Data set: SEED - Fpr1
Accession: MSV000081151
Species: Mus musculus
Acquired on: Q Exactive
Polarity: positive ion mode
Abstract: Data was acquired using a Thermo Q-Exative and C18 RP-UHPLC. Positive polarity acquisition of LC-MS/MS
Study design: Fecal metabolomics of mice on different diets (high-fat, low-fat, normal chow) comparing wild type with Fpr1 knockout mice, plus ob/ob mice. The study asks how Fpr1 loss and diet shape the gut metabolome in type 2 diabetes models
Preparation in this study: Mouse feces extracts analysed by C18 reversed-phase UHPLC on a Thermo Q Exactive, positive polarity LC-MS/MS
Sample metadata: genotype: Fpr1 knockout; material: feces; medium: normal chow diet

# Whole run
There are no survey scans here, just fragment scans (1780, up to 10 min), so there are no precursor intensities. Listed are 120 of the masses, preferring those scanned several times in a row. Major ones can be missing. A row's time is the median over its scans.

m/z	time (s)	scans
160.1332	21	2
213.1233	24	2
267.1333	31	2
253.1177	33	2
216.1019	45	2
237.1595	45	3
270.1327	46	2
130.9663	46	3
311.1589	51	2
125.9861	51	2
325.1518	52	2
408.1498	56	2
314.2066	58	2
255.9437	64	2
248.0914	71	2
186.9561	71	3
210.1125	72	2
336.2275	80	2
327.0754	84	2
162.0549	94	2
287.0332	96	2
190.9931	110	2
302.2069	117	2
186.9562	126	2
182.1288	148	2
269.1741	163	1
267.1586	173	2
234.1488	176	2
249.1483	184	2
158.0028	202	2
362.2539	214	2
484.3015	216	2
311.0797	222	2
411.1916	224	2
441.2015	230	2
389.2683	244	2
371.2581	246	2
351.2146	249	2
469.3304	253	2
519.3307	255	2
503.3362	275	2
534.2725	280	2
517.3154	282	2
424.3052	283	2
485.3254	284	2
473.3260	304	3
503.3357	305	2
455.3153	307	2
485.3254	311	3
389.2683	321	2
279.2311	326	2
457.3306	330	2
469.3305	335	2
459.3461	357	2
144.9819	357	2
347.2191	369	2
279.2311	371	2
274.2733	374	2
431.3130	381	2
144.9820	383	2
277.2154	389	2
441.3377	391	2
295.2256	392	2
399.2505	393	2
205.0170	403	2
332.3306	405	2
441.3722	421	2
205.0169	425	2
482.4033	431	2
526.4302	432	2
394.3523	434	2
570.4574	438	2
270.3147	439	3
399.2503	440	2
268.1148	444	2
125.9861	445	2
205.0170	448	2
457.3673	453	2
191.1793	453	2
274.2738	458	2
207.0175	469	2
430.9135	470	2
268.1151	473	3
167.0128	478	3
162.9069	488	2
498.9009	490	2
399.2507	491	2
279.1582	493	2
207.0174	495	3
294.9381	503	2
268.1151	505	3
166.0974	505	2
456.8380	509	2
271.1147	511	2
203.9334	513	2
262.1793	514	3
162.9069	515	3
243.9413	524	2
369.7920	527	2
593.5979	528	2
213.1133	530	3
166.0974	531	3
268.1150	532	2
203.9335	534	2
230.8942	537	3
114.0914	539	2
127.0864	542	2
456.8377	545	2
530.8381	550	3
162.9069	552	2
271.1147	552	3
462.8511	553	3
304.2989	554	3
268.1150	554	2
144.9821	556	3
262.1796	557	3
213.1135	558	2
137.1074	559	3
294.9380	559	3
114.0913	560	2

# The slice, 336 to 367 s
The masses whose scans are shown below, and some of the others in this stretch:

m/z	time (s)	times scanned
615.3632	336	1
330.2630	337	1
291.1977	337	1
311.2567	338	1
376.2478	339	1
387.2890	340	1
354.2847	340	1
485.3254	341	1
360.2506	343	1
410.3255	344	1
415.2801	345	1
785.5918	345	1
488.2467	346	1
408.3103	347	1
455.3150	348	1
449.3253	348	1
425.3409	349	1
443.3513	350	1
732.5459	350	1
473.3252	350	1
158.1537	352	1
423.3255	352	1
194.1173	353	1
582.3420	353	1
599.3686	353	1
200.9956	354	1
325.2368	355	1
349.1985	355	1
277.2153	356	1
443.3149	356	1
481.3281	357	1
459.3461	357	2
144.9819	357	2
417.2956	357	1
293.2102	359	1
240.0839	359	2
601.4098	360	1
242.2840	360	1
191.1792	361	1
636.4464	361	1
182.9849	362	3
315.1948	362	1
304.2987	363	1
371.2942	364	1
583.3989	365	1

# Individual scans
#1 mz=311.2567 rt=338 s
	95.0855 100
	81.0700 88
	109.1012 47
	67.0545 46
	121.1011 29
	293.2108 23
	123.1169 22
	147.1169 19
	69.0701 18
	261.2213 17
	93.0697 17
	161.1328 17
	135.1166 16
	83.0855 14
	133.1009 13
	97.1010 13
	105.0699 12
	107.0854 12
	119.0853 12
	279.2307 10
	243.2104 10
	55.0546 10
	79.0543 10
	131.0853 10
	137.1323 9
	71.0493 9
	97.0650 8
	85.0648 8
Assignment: Ion formula C19H35O3+; adduct and structure open. Class: Fatty Acyls.
Annotated peaks: m/z 55.0546 C4H7+; m/z 67.0545 C5H7+; m/z 69.0701 C5H9+; m/z 71.0493 C4H7O+; m/z 79.0543 C6H7+; m/z 81.0700 C6H9+; m/z 83.0855 C6H11+; m/z 85.0648 C5H9O+; m/z 93.0697 C7H9+; m/z 95.0855 C7H11+; m/z 97.0650 C6H9O+; m/z 97.1010 C7H13+; m/z 105.0699 C8H9+; m/z 107.0854 C8H11+; m/z 109.1012 C8H13+; m/z 119.0853 C9H11+; m/z 121.1011 C9H13+; m/z 123.1169 C9H15+; m/z 131.0853 C10H11+; m/z 133.1009 C10H13+; m/z 135.1166 C10H15+; m/z 137.1323 C10H17+; m/z 147.1169 C11H15+; m/z 161.1328 C12H17+; m/z 243.2104 C18H27+; m/z 261.2213 C18H29O+; m/z 279.2307 C18H31O2+ (CH4O lost)

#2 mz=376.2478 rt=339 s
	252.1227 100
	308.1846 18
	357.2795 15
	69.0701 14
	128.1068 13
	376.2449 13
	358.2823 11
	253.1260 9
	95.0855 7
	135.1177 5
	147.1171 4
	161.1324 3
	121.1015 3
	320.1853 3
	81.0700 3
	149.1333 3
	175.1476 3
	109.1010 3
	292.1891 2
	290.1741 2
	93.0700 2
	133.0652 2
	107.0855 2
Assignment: Ion formula C22H34NO4+; adduct and structure open.
Annotated peaks: m/z 69.0701 C5H9+; m/z 95.0855 C7H11+; m/z 128.1068 C7H14NO+; m/z 135.1177 C10H15+; m/z 147.1171 C11H15+; m/z 252.1227 C13H18NO4+; m/z 308.1846 C17H26NO4+ (C5H8 lost); m/z 376.2449 C22H34NO4+ (precursor)

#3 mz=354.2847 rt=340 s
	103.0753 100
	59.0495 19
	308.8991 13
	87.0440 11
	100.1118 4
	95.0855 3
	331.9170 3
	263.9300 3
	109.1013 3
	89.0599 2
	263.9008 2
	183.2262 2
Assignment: C17H40NO6+; most likely C17H36O6 as [M+NH4]+. No structure assigned. Class: Organooxygen compounds.
Candidates for C17H36O6 [M+NH4]+, with the chance of each: 0.37 CCCCOCCOCCOCOCCOCCOCCCC; 0.63 something else
Annotated peaks: m/z 59.0495 C3H7O+; m/z 87.0440 C4H7O2+; m/z 103.0753 C5H11O2+

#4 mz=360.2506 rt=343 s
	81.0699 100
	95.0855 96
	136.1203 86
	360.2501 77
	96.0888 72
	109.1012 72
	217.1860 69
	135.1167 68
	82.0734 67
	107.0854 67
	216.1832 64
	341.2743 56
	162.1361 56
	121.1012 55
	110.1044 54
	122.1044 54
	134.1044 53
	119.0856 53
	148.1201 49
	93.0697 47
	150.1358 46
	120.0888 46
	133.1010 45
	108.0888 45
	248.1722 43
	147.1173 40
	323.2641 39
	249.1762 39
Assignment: Low-mass fragments fit 147.1173 C11H15+, 135.1167 C10H15+, 133.1010 C10H13+, 121.1012 C9H13+, 119.0856 C9H11+, 109.1012 C8H13+, 107.0854 C8H11+, 95.0855 C7H11+, 93.0697 C7H9+, 81.0699 C6H9+.

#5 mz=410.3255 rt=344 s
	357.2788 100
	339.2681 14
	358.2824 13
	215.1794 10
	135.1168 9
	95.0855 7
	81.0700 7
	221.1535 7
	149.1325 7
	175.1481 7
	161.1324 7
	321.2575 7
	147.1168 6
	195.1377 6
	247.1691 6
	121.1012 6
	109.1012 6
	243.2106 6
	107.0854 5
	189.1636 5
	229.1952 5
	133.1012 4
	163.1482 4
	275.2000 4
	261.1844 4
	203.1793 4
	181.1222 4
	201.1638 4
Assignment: [M+NH4]+ of C24H40O4: ChenoDeoxyCholic acid, CC(CCC(=O)O)C1CCC2C3C(O)CC4CC(O)CCC4(C)C3CCC12C, or an isomer much like it. Class: Steroids and steroid derivatives.
Annotated peaks: m/z 81.0700 C6H9+; m/z 95.0855 C7H11+; m/z 107.0854 C8H11+; m/z 109.1012 C8H13+; m/z 121.1012 C9H13+; m/z 133.1012 C10H13+; m/z 135.1168 C10H15+; m/z 147.1168 C11H15+; m/z 149.1325 C11H17+; m/z 161.1324 C12H17+; m/z 163.1482 C12H19+; m/z 175.1481 C13H19+; m/z 189.1636 C14H21+; m/z 195.1377 C12H19O2+; m/z 215.1794 C16H23+; m/z 221.1535 C14H21O2+; m/z 321.2575 C24H33+; m/z 339.2681 C24H35O+; m/z 357.2788 C24H37O2+ (2 H2O + NH3 lost)

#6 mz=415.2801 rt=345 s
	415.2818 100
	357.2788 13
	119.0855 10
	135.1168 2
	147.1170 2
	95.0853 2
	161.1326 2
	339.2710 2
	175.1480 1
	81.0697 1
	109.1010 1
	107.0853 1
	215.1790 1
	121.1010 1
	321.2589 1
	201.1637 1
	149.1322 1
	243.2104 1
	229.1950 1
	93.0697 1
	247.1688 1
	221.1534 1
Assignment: Comes out with scan 5, and together they fit one molecule, C24H40O4, as [M+NH4]+ there and [M+Na]+ here. Level 3: C24H40O4 | [M+Na]+ | ChenoDeoxyCholic acid or isomer | CC(CCC(=O)O)C1CCC2C3C(O)CC4CC(O)CCC4(C)C3CCC12C Could also be Deoxycholic acid (CC(CCC(=O)O)C1CCC2C3CCC4CC(O)CCC4(C)C3CC(O)C12C). Belongs to Steroids and steroid derivatives.
Annotated peaks: m/z 95.0853 C7H11+; m/z 107.0853 C8H11+; m/z 109.1010 C8H13+; m/z 119.0855 C9H11+; m/z 121.1010 C9H13+; m/z 135.1168 C10H15+; m/z 147.1170 C11H15+; m/z 149.1322 C11H17+; m/z 161.1326 C12H17+; m/z 175.1480 C13H19+; m/z 201.1637 C15H21+; m/z 215.1790 C16H23+; m/z 221.1534 C14H21O2+; m/z 229.1950 C17H25+; m/z 243.2104 C18H27+; m/z 247.1688 C16H23O2+; m/z 321.2589 C24H33+; m/z 357.2788 C24H37O2+; m/z 415.2818 C24H40NaO4+ (precursor)

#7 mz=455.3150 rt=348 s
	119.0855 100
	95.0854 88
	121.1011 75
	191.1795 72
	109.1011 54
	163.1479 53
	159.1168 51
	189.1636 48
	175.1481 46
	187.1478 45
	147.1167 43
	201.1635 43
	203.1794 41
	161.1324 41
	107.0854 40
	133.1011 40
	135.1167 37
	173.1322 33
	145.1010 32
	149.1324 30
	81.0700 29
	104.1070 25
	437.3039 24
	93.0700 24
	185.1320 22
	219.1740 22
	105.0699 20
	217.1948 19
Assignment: Ion formula C29H43O4+; adduct and structure open.
Annotated peaks: m/z 81.0700 C6H9+; m/z 93.0700 C7H9+; m/z 95.0854 C7H11+; m/z 105.0699 C8H9+; m/z 107.0854 C8H11+; m/z 109.1011 C8H13+; m/z 119.0855 C9H11+; m/z 121.1011 C9H13+; m/z 133.1011 C10H13+; m/z 135.1167 C10H15+; m/z 145.1010 C11H13+; m/z 147.1167 C11H15+; m/z 149.1324 C11H17+; m/z 159.1168 C12H15+; m/z 161.1324 C12H17+; m/z 163.1479 C12H19+; m/z 173.1322 C13H17+; m/z 175.1481 C13H19+; m/z 185.1320 C14H17+; m/z 187.1478 C14H19+; m/z 189.1636 C14H21+; m/z 191.1795 C14H23+; m/z 201.1635 C15H21+; m/z 203.1794 C15H23+; m/z 217.1948 C16H25+; m/z 219.1740 C15H23O+; m/z 437.3039 C29H41O3+ (H2O lost)

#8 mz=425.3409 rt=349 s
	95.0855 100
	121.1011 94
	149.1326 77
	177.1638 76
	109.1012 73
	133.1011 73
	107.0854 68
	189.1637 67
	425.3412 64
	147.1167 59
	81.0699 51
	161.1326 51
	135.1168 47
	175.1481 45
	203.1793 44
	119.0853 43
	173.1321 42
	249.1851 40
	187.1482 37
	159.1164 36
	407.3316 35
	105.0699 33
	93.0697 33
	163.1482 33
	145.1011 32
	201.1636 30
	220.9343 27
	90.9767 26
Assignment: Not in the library, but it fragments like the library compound (CC(=CCCC(C)C1CCC2(C)C3=CCC4C(C)(C)C(=O)CCC4(C)C3CCC12C)C(=O)O) offset by -30.0106 = -CH2O. 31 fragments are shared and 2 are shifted. Likely C29H44O2, observed as [M+H]+. The scaffold is a hypothesis.
Annotated peaks: m/z 81.0699 C6H9+; m/z 93.0697 C7H9+; m/z 95.0855 C7H11+; m/z 105.0699 C8H9+; m/z 107.0854 C8H11+; m/z 109.1012 C8H13+; m/z 119.0853 C9H11+; m/z 121.1011 C9H13+; m/z 133.1011 C10H13+; m/z 135.1168 C10H15+; m/z 145.1011 C11H13+; m/z 147.1167 C11H15+; m/z 149.1326 C11H17+; m/z 159.1164 C12H15+; m/z 161.1326 C12H17+; m/z 163.1482 C12H19+; m/z 173.1321 C13H17+; m/z 175.1481 C13H19+; m/z 177.1638 C13H21+; m/z 187.1482 C14H19+; m/z 189.1637 C14H21+; m/z 201.1636 C15H21+; m/z 203.1793 C15H23+; m/z 249.1851 C16H25O2+; m/z 407.3316 C29H43O+ (H2O lost); m/z 425.3412 C29H45O2+ (precursor)

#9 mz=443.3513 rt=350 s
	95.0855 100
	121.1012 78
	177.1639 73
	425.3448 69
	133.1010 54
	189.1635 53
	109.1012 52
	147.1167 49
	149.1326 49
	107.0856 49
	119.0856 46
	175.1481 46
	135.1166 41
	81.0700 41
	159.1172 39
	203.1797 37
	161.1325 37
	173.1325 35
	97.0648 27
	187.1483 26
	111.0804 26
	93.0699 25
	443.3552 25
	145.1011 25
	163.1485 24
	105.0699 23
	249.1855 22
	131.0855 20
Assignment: Level 3: related to the [M+H]+ ion of Soyaspongenol C, CC1(C)C=CC2(C)CCC3(C)C(=CCC4C5(C)CCC(O)C(C)(CO)C5CCC43C)C2C1, with +O -CH2 (+1.9793 Da). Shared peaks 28, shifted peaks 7. Likely C29H46O3, observed as [M+H]+. The formula is firmer than the structure.
Annotated peaks: m/z 81.0700 C6H9+; m/z 93.0699 C7H9+; m/z 95.0855 C7H11+; m/z 97.0648 C6H9O+; m/z 105.0699 C8H9+; m/z 107.0856 C8H11+; m/z 109.1012 C8H13+; m/z 111.0804 C7H11O+; m/z 119.0856 C9H11+; m/z 121.1012 C9H13+; m/z 131.0855 C10H11+; m/z 133.1010 C10H13+; m/z 135.1166 C10H15+; m/z 145.1011 C11H13+; m/z 147.1167 C11H15+; m/z 149.1326 C11H17+; m/z 159.1172 C12H15+; m/z 161.1325 C12H17+; m/z 163.1485 C12H19+; m/z 173.1325 C13H17+; m/z 175.1481 C13H19+; m/z 177.1639 C13H21+; m/z 187.1483 C14H19+; m/z 189.1635 C14H21+; m/z 203.1797 C15H23+; m/z 249.1855 C16H25O2+; m/z 443.3552 C29H47O3+ (precursor)

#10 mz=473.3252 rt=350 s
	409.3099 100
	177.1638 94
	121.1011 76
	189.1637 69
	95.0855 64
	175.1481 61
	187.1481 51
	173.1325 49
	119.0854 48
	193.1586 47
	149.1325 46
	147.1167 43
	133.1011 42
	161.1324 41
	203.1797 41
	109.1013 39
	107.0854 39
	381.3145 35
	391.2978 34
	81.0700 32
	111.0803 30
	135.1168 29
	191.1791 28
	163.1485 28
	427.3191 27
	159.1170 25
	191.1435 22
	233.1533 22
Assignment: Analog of Platanic acid (CC(=O)C1CCC2(C(=O)O)CCC3(C)C(CCC4C5(C)CCC(O)C(C)(C)C5CCC43C)C12); mass difference +13.9793, +O -H2. (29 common, 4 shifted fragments) Formula C29H44O5, [M+H]+. Most simply CH2 oxidized to a carbonyl, position undetermined. The scaffold is a hypothesis.
Annotated peaks: m/z 81.0700 C6H9+; m/z 95.0855 C7H11+; m/z 107.0854 C8H11+; m/z 109.1013 C8H13+; m/z 119.0854 C9H11+; m/z 121.1011 C9H13+; m/z 133.1011 C10H13+; m/z 135.1168 C10H15+; m/z 147.1167 C11H15+; m/z 149.1325 C11H17+; m/z 159.1170 C12H15+; m/z 161.1324 C12H17+; m/z 163.1485 C12H19+; m/z 173.1325 C13H17+; m/z 175.1481 C13H19+; m/z 177.1638 C13H21+; m/z 187.1481 C14H19+; m/z 189.1637 C14H21+; m/z 191.1435 C13H19O+; m/z 191.1791 C14H23+; m/z 203.1797 C15H23+; m/z 233.1533 C15H21O2+; m/z 391.2978 C28H39O+; m/z 409.3099 C28H41O2+ (CH2O2 + H2O lost); m/z 427.3191 C28H43O3+ (CH2O2 lost)

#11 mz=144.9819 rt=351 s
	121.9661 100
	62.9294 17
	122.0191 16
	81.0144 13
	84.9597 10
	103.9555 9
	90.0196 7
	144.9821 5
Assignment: Reads as inorganic or metal-containing ion. This scan alone may not settle the call.

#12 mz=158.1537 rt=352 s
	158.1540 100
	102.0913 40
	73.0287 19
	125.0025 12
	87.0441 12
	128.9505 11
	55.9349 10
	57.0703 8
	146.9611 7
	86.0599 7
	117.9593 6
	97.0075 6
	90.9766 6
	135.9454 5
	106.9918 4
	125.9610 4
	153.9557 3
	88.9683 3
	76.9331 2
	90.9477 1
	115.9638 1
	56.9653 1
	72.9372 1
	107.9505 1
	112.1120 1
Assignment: C9H20NO+; most likely C9H19NO as [M+H]+. No structure assigned.

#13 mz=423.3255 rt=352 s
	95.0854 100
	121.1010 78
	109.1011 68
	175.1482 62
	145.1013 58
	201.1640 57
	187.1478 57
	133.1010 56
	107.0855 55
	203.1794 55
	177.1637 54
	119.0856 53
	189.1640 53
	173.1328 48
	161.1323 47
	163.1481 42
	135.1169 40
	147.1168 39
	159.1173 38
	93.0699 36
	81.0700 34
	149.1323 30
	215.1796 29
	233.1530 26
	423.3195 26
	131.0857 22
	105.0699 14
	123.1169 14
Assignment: Ion formula C29H43O2+; adduct and structure open.
Annotated peaks: m/z 81.0700 C6H9+; m/z 93.0699 C7H9+; m/z 95.0854 C7H11+; m/z 105.0699 C8H9+; m/z 107.0855 C8H11+; m/z 109.1011 C8H13+; m/z 119.0856 C9H11+; m/z 121.1010 C9H13+; m/z 123.1169 C9H15+; m/z 131.0857 C10H11+; m/z 133.1010 C10H13+; m/z 135.1169 C10H15+; m/z 145.1013 C11H13+; m/z 147.1168 C11H15+; m/z 149.1323 C11H17+; m/z 159.1173 C12H15+; m/z 161.1323 C12H17+; m/z 163.1481 C12H19+; m/z 173.1328 C13H17+; m/z 175.1482 C13H19+; m/z 177.1637 C13H21+; m/z 187.1478 C14H19+; m/z 189.1640 C14H21+; m/z 201.1640 C15H21+; m/z 203.1794 C15H23+; m/z 215.1796 C16H23+; m/z 233.1530 C15H21O2+

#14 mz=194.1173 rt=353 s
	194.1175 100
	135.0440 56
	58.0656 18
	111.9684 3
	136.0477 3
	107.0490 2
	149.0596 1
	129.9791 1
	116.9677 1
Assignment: Tentatively (4-carboxyphenyl)methyl-trimethylazanium, C[N+](C)(C)Cc1ccc(C(=O)O)cc1 (C11H16NO2, [M]+).
Candidates for C11H16NO2 [M]+, with the chance of each: 0.58 (4-carboxyphenyl)methyl-trimethylazanium, C[N+](C)(C)Cc1ccc(C(=O)O)cc1; 0.06 (3-carboxyphenyl)methyl-trimethylazanium, C[N+](C)(C)Cc1cccc(C(=O)O)c1; 0.36 something else
Annotated peaks: m/z 58.0656 C3H8N+; m/z 107.0490 C7H7O+ (C4H9NO lost); m/z 135.0440 C8H7O2+ (C3H9N lost); m/z 194.1175 C11H16NO2+ (precursor)

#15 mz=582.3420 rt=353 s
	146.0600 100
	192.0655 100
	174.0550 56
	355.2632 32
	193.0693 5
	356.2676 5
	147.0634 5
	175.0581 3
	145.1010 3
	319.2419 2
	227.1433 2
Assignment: C34H48NO7+; most likely C34H47NO7 as [M+H]+. No structure assigned. Class: Steroids and steroid derivatives.
Candidates for C34H47NO7 [M+H]+, with the chance of each: 0.17 CC(CCC(=O)O)C1CCC2C3C(O)CC4CC(OC(=O)CC5C(=O)Nc6ccccc65)CCC4(C)C3CC(O)C12C (in silico); 0.83 something else
Annotated peaks: m/z 146.0600 C9H8NO+; m/z 174.0550 C10H8NO2+; m/z 192.0655 C10H10NO3+; m/z 355.2632 C24H35O2+

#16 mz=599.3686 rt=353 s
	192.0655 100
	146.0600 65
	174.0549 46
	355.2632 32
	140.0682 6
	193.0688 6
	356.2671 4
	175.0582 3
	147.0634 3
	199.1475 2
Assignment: Elutes with scan 15, and together they fit one molecule, C34H47NO7, as [M+H]+ there and [M+NH4]+ here. The ion is then C34H51N2O7+.
Candidates for C34H47NO7 [M+NH4]+, with the chance of each: 0.15 CC(CCC(=O)O)C1CCC2C3C(O)CC4CC(OC(=O)CC5C(=O)Nc6ccccc65)CCC4(C)C3CC(O)C12C (in silico); 0.85 something else
Annotated peaks: m/z 146.0600 C9H8NO+; m/z 174.0549 C10H8NO2+; m/z 192.0655 C10H10NO3+; m/z 355.2632 C24H35O2+

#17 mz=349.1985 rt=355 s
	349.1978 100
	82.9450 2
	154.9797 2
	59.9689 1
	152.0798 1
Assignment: Ion formula C18H30NaO5+; adduct and structure open. This ion alone may not settle the call.

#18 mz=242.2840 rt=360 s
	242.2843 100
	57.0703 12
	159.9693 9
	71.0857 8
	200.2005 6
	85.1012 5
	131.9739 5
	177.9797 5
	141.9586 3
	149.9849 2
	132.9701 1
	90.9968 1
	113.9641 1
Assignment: Ion formula C16H36N+; adduct and structure open. This scan alone may not settle the call.

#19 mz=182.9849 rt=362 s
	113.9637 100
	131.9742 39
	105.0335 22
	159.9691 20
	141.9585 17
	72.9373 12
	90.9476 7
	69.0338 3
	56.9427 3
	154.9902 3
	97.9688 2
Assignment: Reads as inorganic or metal-containing ion.

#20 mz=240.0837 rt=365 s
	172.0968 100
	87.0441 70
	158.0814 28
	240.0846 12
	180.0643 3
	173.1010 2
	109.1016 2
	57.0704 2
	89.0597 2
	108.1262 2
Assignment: Tentative composition C9H15NNaO5+. This ion alone may not settle the call.
Annotated peaks: m/z 87.0441 C4H7O2+; m/z 158.0814 C7H12NO3+ (C2H3NaO2 lost); m/z 172.0968 C8H14NO3+ (CHNaO2 lost); m/z 240.0846 C9H15NNaO5+ (precursor)

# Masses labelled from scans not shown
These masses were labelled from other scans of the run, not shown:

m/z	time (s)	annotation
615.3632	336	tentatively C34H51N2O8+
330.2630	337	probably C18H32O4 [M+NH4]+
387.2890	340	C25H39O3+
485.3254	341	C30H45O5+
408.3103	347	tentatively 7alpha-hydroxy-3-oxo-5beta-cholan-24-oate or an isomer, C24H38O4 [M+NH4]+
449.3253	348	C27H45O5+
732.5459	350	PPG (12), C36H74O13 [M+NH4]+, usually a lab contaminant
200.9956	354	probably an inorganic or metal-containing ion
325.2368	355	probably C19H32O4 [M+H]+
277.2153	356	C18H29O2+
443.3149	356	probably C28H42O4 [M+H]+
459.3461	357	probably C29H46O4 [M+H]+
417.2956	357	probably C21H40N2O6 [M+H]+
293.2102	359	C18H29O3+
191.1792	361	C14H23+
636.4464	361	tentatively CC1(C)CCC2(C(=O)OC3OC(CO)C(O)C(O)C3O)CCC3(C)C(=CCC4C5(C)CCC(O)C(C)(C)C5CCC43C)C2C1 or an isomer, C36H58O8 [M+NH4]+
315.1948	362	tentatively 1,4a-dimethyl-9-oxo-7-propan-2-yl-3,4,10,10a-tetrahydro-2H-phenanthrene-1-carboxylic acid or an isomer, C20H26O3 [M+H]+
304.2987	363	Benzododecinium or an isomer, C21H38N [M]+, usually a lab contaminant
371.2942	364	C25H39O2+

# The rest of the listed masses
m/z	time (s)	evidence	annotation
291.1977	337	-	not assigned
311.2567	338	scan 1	C19H35O3+
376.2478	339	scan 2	C22H34NO4+
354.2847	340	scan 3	probably C17H36O6 [M+NH4]+
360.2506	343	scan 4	not assigned
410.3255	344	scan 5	ChenoDeoxyCholic acid or an isomer, C24H40O4 [M+NH4]+
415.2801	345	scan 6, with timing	probably [M+Na]+ of the molecule that gives 410.3255 (ChenoDeoxyCholic acid or an isomer)
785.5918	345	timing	probably [2M+H]+ of the molecule that gives 410.3255 (ChenoDeoxyCholic acid or an isomer)
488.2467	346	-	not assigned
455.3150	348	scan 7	C29H43O4+
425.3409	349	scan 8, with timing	probably [M+H-H2O]+ of the molecule that gives 443.3513 (C29H46O3)
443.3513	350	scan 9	probably C29H46O3 [M+H]+
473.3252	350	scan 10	probably C29H44O5 [M+H]+
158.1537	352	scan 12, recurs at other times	probably C9H19NO [M+H]+ (perhaps background, or a peak's tail)
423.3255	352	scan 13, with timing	probably [M+H-2H2O]+ of the molecule that gives 459.3461 (C29H46O4)
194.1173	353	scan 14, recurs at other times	tentatively (4-carboxyphenyl)methyl-trimethylazanium, C11H16NO2 [M]+, usually a lab contaminant (perhaps background, or a peak's tail)
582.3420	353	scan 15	probably C34H47NO7 [M+H]+
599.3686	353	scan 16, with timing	probably [M+NH4]+ of the molecule that gives 582.3420 (C34H47NO7)
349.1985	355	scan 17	probably C18H30NaO5+
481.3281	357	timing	probably [M+Na]+ of the molecule that gives 459.3461 (C29H46O4)
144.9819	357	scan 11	probably an inorganic or metal-containing ion
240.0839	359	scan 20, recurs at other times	tentatively C9H15NNaO5+ (perhaps background, or a peak's tail)
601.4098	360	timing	probably [M+H-H2O]+ of the molecule that gives 636.4464 (C36H58O8)
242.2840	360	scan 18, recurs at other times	probably C16H36N+ (perhaps background, or a peak's tail)
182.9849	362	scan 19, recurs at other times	probably an inorganic or metal-containing ion (perhaps background, or a peak's tail)
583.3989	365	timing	probably [M+H-2H2O]+ of the molecule that gives 636.4464 (C36H58O8)

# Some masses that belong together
- At 344 s, 3 masses probably come from one molecule, ChenoDeoxyCholic acid or an isomer (C24H40O4): 410.3255 [M+NH4]+, 415.2801 [M+Na]+ and 785.5918 [2M+H]+.
- At 350 s, 2 masses probably come from one molecule, C29H46O3: 443.3513 [M+H]+ and 425.3409 [M+H-H2O]+.
- At 353 s, 2 masses probably come from one molecule, C34H47NO7: 582.3420 [M+H]+ and 599.3686 [M+NH4]+.
- At 357 s, 3 masses probably come from one molecule, C29H46O4: 459.3461 [M+H]+, 481.3281 [M+Na]+ and 423.3255 [M+H-2H2O]+.
- At 361 s, 3 masses probably come from one molecule, tentatively CC1(C)CCC2(C(=O)OC3OC(CO)C(O)C(O)C3O)CCC3(C)C(=CCC4C5(C)CCC(O)C(C)(C)C5CCC43C)C2C1 or an isomer (C36H58O8): 636.4464 [M+NH4]+, 601.4098 [M+H-H2O]+ and 583.3989 [M+H-2H2O]+.